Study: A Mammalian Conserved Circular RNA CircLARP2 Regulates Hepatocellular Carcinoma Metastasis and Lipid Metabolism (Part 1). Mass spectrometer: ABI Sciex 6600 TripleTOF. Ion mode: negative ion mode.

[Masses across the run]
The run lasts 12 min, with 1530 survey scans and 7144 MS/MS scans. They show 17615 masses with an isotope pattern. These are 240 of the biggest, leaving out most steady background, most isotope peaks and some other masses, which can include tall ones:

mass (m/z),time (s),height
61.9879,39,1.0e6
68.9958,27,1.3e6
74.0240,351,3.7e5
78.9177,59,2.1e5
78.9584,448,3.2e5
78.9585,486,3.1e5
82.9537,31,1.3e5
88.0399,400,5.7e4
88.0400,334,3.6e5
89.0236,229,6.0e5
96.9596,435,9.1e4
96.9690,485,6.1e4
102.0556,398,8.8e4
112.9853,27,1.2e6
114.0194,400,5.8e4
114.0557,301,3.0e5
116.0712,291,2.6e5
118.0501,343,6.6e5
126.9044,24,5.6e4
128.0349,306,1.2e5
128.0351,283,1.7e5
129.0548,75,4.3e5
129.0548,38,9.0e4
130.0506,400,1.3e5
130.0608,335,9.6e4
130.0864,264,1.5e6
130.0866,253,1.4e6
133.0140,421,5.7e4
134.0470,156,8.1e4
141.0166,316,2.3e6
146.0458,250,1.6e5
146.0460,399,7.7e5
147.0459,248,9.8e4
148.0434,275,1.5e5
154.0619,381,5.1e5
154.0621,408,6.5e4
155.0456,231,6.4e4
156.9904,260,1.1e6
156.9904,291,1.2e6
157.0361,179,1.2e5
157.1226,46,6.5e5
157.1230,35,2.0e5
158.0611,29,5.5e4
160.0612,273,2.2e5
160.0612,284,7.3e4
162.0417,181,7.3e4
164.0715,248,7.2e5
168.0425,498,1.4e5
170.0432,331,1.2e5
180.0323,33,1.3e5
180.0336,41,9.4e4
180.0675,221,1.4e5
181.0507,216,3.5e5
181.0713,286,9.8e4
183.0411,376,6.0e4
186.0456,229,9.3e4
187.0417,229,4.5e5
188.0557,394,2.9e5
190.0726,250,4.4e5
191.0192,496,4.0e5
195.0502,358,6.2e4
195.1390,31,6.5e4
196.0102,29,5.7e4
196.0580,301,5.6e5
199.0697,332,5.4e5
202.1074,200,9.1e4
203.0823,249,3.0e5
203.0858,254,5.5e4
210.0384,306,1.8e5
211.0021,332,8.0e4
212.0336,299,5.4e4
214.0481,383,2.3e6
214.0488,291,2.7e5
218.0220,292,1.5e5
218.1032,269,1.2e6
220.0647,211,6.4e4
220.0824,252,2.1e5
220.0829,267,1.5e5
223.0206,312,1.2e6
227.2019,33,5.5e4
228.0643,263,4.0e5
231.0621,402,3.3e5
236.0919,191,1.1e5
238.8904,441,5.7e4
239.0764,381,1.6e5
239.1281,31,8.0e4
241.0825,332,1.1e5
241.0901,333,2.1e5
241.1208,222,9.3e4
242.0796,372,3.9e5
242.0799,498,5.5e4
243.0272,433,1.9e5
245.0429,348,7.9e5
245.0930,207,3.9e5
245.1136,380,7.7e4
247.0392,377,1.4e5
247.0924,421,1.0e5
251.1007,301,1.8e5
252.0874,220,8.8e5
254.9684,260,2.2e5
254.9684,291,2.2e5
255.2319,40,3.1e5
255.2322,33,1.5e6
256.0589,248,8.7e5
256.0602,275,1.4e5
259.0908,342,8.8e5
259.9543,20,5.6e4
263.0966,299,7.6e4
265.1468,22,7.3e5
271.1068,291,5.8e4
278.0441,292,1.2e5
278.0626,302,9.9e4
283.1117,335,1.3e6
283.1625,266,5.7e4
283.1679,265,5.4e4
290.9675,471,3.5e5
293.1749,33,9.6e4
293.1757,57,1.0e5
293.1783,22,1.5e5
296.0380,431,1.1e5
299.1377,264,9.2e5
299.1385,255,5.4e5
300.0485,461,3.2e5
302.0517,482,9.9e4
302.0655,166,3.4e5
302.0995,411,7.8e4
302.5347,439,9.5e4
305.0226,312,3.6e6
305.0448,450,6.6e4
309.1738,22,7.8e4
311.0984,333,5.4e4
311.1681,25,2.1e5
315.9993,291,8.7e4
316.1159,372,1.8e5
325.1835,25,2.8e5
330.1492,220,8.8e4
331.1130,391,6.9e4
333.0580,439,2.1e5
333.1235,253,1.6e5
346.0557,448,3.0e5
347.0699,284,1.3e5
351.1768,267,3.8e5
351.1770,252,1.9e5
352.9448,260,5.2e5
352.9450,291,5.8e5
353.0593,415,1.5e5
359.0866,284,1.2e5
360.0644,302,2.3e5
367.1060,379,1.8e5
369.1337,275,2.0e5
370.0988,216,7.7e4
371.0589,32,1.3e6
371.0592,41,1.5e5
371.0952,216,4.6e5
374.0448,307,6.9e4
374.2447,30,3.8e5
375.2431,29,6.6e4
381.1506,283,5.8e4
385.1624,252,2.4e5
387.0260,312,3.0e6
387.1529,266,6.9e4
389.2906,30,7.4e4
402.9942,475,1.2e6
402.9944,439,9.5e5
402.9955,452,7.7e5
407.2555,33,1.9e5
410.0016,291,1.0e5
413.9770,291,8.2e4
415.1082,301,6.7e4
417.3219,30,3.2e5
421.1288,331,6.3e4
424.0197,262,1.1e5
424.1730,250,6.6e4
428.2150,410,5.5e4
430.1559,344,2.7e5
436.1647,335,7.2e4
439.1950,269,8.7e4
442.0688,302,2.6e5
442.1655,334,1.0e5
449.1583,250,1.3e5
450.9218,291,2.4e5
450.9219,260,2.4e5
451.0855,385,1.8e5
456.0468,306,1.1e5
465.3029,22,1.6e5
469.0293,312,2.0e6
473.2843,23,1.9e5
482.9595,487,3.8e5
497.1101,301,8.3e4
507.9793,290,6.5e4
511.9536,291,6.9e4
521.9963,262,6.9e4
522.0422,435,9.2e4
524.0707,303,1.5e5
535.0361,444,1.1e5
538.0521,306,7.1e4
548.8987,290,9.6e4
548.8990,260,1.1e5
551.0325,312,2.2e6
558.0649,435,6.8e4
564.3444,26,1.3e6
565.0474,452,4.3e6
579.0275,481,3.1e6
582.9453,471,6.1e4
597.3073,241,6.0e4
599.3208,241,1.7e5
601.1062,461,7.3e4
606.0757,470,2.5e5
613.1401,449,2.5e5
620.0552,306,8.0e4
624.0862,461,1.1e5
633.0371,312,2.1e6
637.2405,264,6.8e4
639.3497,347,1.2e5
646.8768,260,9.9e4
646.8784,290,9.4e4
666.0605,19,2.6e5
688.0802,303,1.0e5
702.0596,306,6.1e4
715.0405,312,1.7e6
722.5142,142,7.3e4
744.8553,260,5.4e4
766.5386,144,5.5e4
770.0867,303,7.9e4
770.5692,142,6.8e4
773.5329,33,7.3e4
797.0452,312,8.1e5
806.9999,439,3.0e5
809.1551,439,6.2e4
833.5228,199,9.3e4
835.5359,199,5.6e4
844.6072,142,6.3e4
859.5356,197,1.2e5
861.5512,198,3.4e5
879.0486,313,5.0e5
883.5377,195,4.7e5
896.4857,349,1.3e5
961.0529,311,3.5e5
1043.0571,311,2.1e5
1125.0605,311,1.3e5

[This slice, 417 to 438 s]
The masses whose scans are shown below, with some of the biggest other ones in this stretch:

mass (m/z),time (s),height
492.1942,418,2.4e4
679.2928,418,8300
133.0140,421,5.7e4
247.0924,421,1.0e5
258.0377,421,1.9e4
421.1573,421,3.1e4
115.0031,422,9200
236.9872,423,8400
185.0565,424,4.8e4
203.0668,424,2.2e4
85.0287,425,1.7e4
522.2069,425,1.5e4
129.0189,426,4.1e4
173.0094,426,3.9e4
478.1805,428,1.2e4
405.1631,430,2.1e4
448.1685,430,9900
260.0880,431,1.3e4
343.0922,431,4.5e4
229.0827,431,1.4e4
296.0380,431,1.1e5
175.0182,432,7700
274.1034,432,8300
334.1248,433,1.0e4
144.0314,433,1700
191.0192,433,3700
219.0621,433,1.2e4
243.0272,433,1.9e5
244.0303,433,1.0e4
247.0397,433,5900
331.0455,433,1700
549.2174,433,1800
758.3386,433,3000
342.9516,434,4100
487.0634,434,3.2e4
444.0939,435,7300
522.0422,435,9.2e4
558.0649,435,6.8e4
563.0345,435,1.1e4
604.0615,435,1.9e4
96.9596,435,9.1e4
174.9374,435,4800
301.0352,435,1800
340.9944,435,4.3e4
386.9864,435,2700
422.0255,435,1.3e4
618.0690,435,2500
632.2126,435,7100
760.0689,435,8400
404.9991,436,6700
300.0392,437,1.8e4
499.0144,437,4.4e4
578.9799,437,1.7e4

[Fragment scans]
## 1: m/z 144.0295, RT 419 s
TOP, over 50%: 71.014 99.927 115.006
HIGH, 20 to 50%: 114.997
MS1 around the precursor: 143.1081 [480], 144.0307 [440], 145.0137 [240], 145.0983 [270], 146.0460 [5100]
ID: Ion formula probably C5H6NO4-. A better scan would help confirm this. Some main peaks are unassigned, so the spectrum may be mixed.

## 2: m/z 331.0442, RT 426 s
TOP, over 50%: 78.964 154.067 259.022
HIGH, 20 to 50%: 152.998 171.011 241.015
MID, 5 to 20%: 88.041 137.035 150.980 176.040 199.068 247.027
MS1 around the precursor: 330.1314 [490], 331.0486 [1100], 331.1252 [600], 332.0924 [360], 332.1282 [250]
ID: Ion formula probably C9H16O11P-. Some main peaks are unassigned, so the spectrum may be mixed.

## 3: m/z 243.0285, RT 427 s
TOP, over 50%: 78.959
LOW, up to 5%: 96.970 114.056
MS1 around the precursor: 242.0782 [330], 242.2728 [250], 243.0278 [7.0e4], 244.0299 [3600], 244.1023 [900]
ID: Likely formula C6H13O8P ([M-H]-, ion C6H12O8P-).
Assigned peaks: 78.959 O3P-

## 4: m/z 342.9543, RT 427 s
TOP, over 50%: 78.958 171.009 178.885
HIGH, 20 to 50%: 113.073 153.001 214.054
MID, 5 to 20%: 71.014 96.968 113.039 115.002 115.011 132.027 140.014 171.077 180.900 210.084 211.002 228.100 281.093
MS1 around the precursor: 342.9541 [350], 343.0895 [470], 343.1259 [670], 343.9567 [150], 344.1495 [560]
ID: Reads as inorganic or metal-containing ion. A better scan would help confirm this. The spectrum may be mixed.

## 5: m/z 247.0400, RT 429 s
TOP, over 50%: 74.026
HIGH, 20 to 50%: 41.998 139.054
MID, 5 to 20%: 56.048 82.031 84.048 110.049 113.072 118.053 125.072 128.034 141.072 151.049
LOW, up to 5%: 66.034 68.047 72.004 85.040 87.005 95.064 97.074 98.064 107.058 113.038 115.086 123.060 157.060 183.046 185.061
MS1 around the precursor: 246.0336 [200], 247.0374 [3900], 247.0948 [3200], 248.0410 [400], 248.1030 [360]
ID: Ion formula probably C8H11N2O5S-.
Assigned peaks: 41.998 CNO-; 74.026 C2H4NO2-; 85.040 C3H5N2O-; 110.049 C5H6N2O-•; 113.072 C5H9N2O-; 125.072 C6H9N2O-; 128.034 C5H6NO3-

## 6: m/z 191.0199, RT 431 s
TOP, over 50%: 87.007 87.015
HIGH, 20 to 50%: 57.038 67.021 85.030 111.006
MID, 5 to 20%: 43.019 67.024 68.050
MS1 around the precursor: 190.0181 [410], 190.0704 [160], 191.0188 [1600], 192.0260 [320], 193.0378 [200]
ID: Small ions: 85.030 C4H5O2-, 43.019 C2H3O-. No confident formula. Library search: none.

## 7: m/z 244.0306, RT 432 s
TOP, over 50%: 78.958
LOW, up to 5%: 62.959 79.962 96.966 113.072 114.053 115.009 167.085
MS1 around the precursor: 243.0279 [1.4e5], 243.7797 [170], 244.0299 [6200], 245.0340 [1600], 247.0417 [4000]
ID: Likely formula C6H13O8P ([M-H]-, ion C6H12O8P-). The selected precursor is its M+1 isotope peak.

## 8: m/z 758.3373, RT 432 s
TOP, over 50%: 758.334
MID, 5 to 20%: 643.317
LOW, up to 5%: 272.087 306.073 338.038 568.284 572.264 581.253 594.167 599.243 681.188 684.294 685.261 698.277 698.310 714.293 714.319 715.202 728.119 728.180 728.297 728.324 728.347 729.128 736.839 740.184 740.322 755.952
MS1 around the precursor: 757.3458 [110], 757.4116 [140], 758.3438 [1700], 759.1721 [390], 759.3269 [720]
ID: Precursor loses H2O to 740.322, CH2O to 728.324. No confident formula. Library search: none.

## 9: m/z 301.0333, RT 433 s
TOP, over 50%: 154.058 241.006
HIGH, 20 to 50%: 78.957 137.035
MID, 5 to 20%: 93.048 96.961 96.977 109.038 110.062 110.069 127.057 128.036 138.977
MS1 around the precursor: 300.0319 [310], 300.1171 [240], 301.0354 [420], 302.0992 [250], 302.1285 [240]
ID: Ion formula probably C9H14ClO9-. Another ion of the same compound would help confirm this. Some main peaks are unassigned, so the spectrum may be mixed. The spectrum may be mixed.

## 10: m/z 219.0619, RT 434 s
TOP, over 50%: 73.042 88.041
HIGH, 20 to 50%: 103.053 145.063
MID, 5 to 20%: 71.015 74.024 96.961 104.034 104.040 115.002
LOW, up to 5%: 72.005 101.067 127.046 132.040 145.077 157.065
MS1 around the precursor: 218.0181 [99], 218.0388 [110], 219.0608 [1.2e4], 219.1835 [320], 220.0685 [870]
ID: Small ions: 88.041 C3H6NO2-, 74.024 C2H4NO2-. No confident formula. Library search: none.

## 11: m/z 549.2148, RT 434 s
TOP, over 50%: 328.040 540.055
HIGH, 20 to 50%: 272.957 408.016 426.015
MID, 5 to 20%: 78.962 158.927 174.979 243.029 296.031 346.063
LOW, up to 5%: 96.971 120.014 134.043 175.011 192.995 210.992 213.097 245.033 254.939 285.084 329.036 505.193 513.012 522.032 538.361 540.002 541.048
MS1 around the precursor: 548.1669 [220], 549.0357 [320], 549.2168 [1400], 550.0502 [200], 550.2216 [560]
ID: Ion formula probably C20H33N6O12-. Another ion of the same compound would help confirm this. Some main peaks are unassigned, so the spectrum may be mixed.

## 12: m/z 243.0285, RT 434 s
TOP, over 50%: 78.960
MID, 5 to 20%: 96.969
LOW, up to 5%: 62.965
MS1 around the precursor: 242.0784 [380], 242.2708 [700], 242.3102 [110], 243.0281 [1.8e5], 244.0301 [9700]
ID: Composition C6H12O8P-; not identified further. A better scan would help confirm this.

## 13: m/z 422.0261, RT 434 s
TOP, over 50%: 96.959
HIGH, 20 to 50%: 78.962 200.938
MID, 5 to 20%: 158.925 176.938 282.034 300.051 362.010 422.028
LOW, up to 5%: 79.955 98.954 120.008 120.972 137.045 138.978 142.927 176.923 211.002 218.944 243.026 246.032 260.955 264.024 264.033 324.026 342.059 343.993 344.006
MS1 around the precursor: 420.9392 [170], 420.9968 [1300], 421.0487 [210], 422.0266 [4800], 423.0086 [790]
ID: Reads as inorganic or metal-containing ion. A better scan would help confirm this.

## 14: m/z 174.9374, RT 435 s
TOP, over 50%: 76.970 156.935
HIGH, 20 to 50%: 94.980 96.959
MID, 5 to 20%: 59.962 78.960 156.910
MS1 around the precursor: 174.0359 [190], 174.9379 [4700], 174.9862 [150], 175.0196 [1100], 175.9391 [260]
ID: Reads as inorganic or metal-containing ion.

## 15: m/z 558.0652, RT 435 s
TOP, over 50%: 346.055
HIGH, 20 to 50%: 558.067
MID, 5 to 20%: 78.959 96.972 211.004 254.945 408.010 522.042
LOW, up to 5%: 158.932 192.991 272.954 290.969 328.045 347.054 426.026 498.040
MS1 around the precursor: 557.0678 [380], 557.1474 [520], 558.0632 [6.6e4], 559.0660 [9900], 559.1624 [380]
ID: Level 2: Adenosine 5'-diphosphoribose | C15H23N5O14P2 | [M-H]- | Nc1ncnc2c1ncn2C1OC(COP(=O)(O)OP(=O)(O)OCC(O)C(O)C(O)C=O)C(O)C1O.
Assigned peaks: 78.959 O3P- metaphosphate; 498.040 C13H18N5O12P2- loss of C2H4O2; 558.067 C15H22N5O14P2- (precursor)

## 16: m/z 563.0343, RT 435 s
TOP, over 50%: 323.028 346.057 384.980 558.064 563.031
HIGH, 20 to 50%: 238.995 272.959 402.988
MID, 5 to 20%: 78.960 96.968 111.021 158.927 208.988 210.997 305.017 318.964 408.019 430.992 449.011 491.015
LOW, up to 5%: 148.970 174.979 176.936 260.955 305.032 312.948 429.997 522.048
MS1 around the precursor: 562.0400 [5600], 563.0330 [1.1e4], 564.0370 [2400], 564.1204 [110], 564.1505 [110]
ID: Likely formula C15H22N2O17P2 ([M-H]-, ion C15H21N2O17P2-).
Assigned peaks: 208.988 C4H7N2O4P2-; 312.948 C2H7N2O12P2-; 430.992 C10H13N2O13P2-; 563.031 C15H21N2O17P2- (precursor)

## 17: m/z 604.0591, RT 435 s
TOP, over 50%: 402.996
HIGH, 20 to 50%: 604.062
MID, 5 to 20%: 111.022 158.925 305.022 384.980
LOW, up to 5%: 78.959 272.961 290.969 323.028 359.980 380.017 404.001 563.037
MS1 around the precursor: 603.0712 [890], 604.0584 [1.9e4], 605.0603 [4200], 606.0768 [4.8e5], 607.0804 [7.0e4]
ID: Likely CC(=O)NC1C(=O)C(O)C(CO)OC1OP(=O)(O)OP(=O)(O)OCC1OC(n2ccc(=O)[nH]c2=O)C(O)C1O (C17H25N3O17P2, [M-H]-).
Assigned peaks: 111.022 C2H8O3P-; 604.062 C17H24N3O17P2- (precursor)
Chance of each structure for C17H25N3O17P2 [M-H]-: CC(=O)NC1C(=O)C(O)C(CO)OC1OP(=O)(O)OP(=O)(O)OCC1OC(n2ccc(=O)[nH]c2=O)C(O)C1O: 76%; not listed: 24%

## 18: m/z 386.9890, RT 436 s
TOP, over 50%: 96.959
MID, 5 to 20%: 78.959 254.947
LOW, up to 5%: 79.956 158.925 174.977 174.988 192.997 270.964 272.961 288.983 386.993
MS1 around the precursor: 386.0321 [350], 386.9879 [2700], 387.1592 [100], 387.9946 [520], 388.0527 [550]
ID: Reads as inorganic or metal-containing ion.

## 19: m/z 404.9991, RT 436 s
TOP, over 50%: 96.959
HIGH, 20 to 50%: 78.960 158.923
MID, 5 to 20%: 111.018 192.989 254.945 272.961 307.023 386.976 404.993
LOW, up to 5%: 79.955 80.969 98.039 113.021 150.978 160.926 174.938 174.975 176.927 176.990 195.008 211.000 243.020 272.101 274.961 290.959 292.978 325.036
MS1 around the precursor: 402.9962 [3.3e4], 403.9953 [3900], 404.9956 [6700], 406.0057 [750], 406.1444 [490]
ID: Reads as inorganic or metal-containing ion.

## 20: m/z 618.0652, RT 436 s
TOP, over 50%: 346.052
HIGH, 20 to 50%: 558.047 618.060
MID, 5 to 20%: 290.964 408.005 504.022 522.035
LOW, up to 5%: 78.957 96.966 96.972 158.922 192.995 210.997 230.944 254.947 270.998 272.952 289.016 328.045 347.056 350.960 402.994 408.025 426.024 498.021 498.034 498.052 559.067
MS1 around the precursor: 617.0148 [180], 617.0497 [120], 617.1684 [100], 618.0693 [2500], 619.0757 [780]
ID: Candidate ion formulas, none certain: C26H21NO15P-, score 0.10. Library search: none.

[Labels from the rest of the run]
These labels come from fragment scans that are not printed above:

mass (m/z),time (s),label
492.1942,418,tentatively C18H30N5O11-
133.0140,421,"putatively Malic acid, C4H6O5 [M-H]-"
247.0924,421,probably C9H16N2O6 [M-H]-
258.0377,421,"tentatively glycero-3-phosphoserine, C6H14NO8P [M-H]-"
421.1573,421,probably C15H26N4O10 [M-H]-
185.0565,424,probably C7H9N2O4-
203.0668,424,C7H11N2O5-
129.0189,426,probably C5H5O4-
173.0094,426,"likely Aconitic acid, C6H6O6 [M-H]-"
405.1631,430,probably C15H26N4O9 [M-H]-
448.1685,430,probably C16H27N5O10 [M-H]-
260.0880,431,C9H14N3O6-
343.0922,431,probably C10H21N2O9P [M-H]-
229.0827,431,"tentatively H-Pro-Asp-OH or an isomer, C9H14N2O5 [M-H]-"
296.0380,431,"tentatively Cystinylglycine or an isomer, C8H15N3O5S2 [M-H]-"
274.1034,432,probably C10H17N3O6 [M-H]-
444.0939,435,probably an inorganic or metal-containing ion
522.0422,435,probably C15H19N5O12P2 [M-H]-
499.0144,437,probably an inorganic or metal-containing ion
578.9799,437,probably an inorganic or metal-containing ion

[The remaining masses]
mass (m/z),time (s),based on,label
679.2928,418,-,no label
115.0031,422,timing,probably [M-H-H2O]- of the molecule that gives 133.0140 (putatively Malic acid)
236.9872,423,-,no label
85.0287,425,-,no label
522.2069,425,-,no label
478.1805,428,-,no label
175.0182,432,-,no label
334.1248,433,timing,probably [M+CH3COO]- of the molecule that gives 274.1034 (C10H17N3O6)
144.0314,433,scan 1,tentatively C5H6NO4- (the spectrum may be mixed)
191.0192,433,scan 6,no label
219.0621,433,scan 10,no label
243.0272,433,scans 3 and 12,probably C6H13O8P [M-H]-
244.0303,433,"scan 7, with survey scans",probably an isotope peak of 243.0272
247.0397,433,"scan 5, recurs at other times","tentatively C8H11N2O5S- (perhaps background, or a peak's tail)"
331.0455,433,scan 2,tentatively C9H16O11P- (the spectrum may be mixed)
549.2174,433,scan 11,tentatively C20H33N6O12- (the spectrum may be mixed)
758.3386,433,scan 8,no label
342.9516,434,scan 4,probably an inorganic or metal-containing ion
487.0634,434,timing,probably [2M-H]- of the molecule that gives 243.0272 (C6H13O8P)
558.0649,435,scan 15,"putatively Adenosine 5'-diphosphoribose, C15H23N5O14P2 [M-H]-"
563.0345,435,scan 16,probably C15H22N2O17P2 [M-H]-
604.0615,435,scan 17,"likely CC(=O)NC1C(=O)C(O)C(CO)OC1OP(=O)(O)OP(=O)(O)OCC1OC(n2ccc(=O)[nH]c2=O)C(O)C1O, C17H25N3O17P2 [M-H]-"
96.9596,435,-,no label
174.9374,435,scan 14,probably an inorganic or metal-containing ion
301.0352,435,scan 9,tentatively C9H14ClO9- (the spectrum may be mixed)
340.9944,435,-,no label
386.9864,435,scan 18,probably an inorganic or metal-containing ion
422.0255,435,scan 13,probably an inorganic or metal-containing ion
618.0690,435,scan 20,no label
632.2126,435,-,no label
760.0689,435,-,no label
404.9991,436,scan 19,probably an inorganic or metal-containing ion
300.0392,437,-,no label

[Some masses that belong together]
- At 421 s, 2 masses probably come from one molecule, putatively Malic acid (C4H6O5): 133.0140 [M-H]- and 115.0031 [M-H-H2O]-.
- At 432 s, 2 masses probably come from one molecule, C10H17N3O6: 274.1034 [M-H]- and 334.1248 [M+CH3COO]-.
- At 433 s, 2 masses probably come from one molecule, C6H13O8P: 243.0272 [M-H]- and 487.0634 [2M-H]-.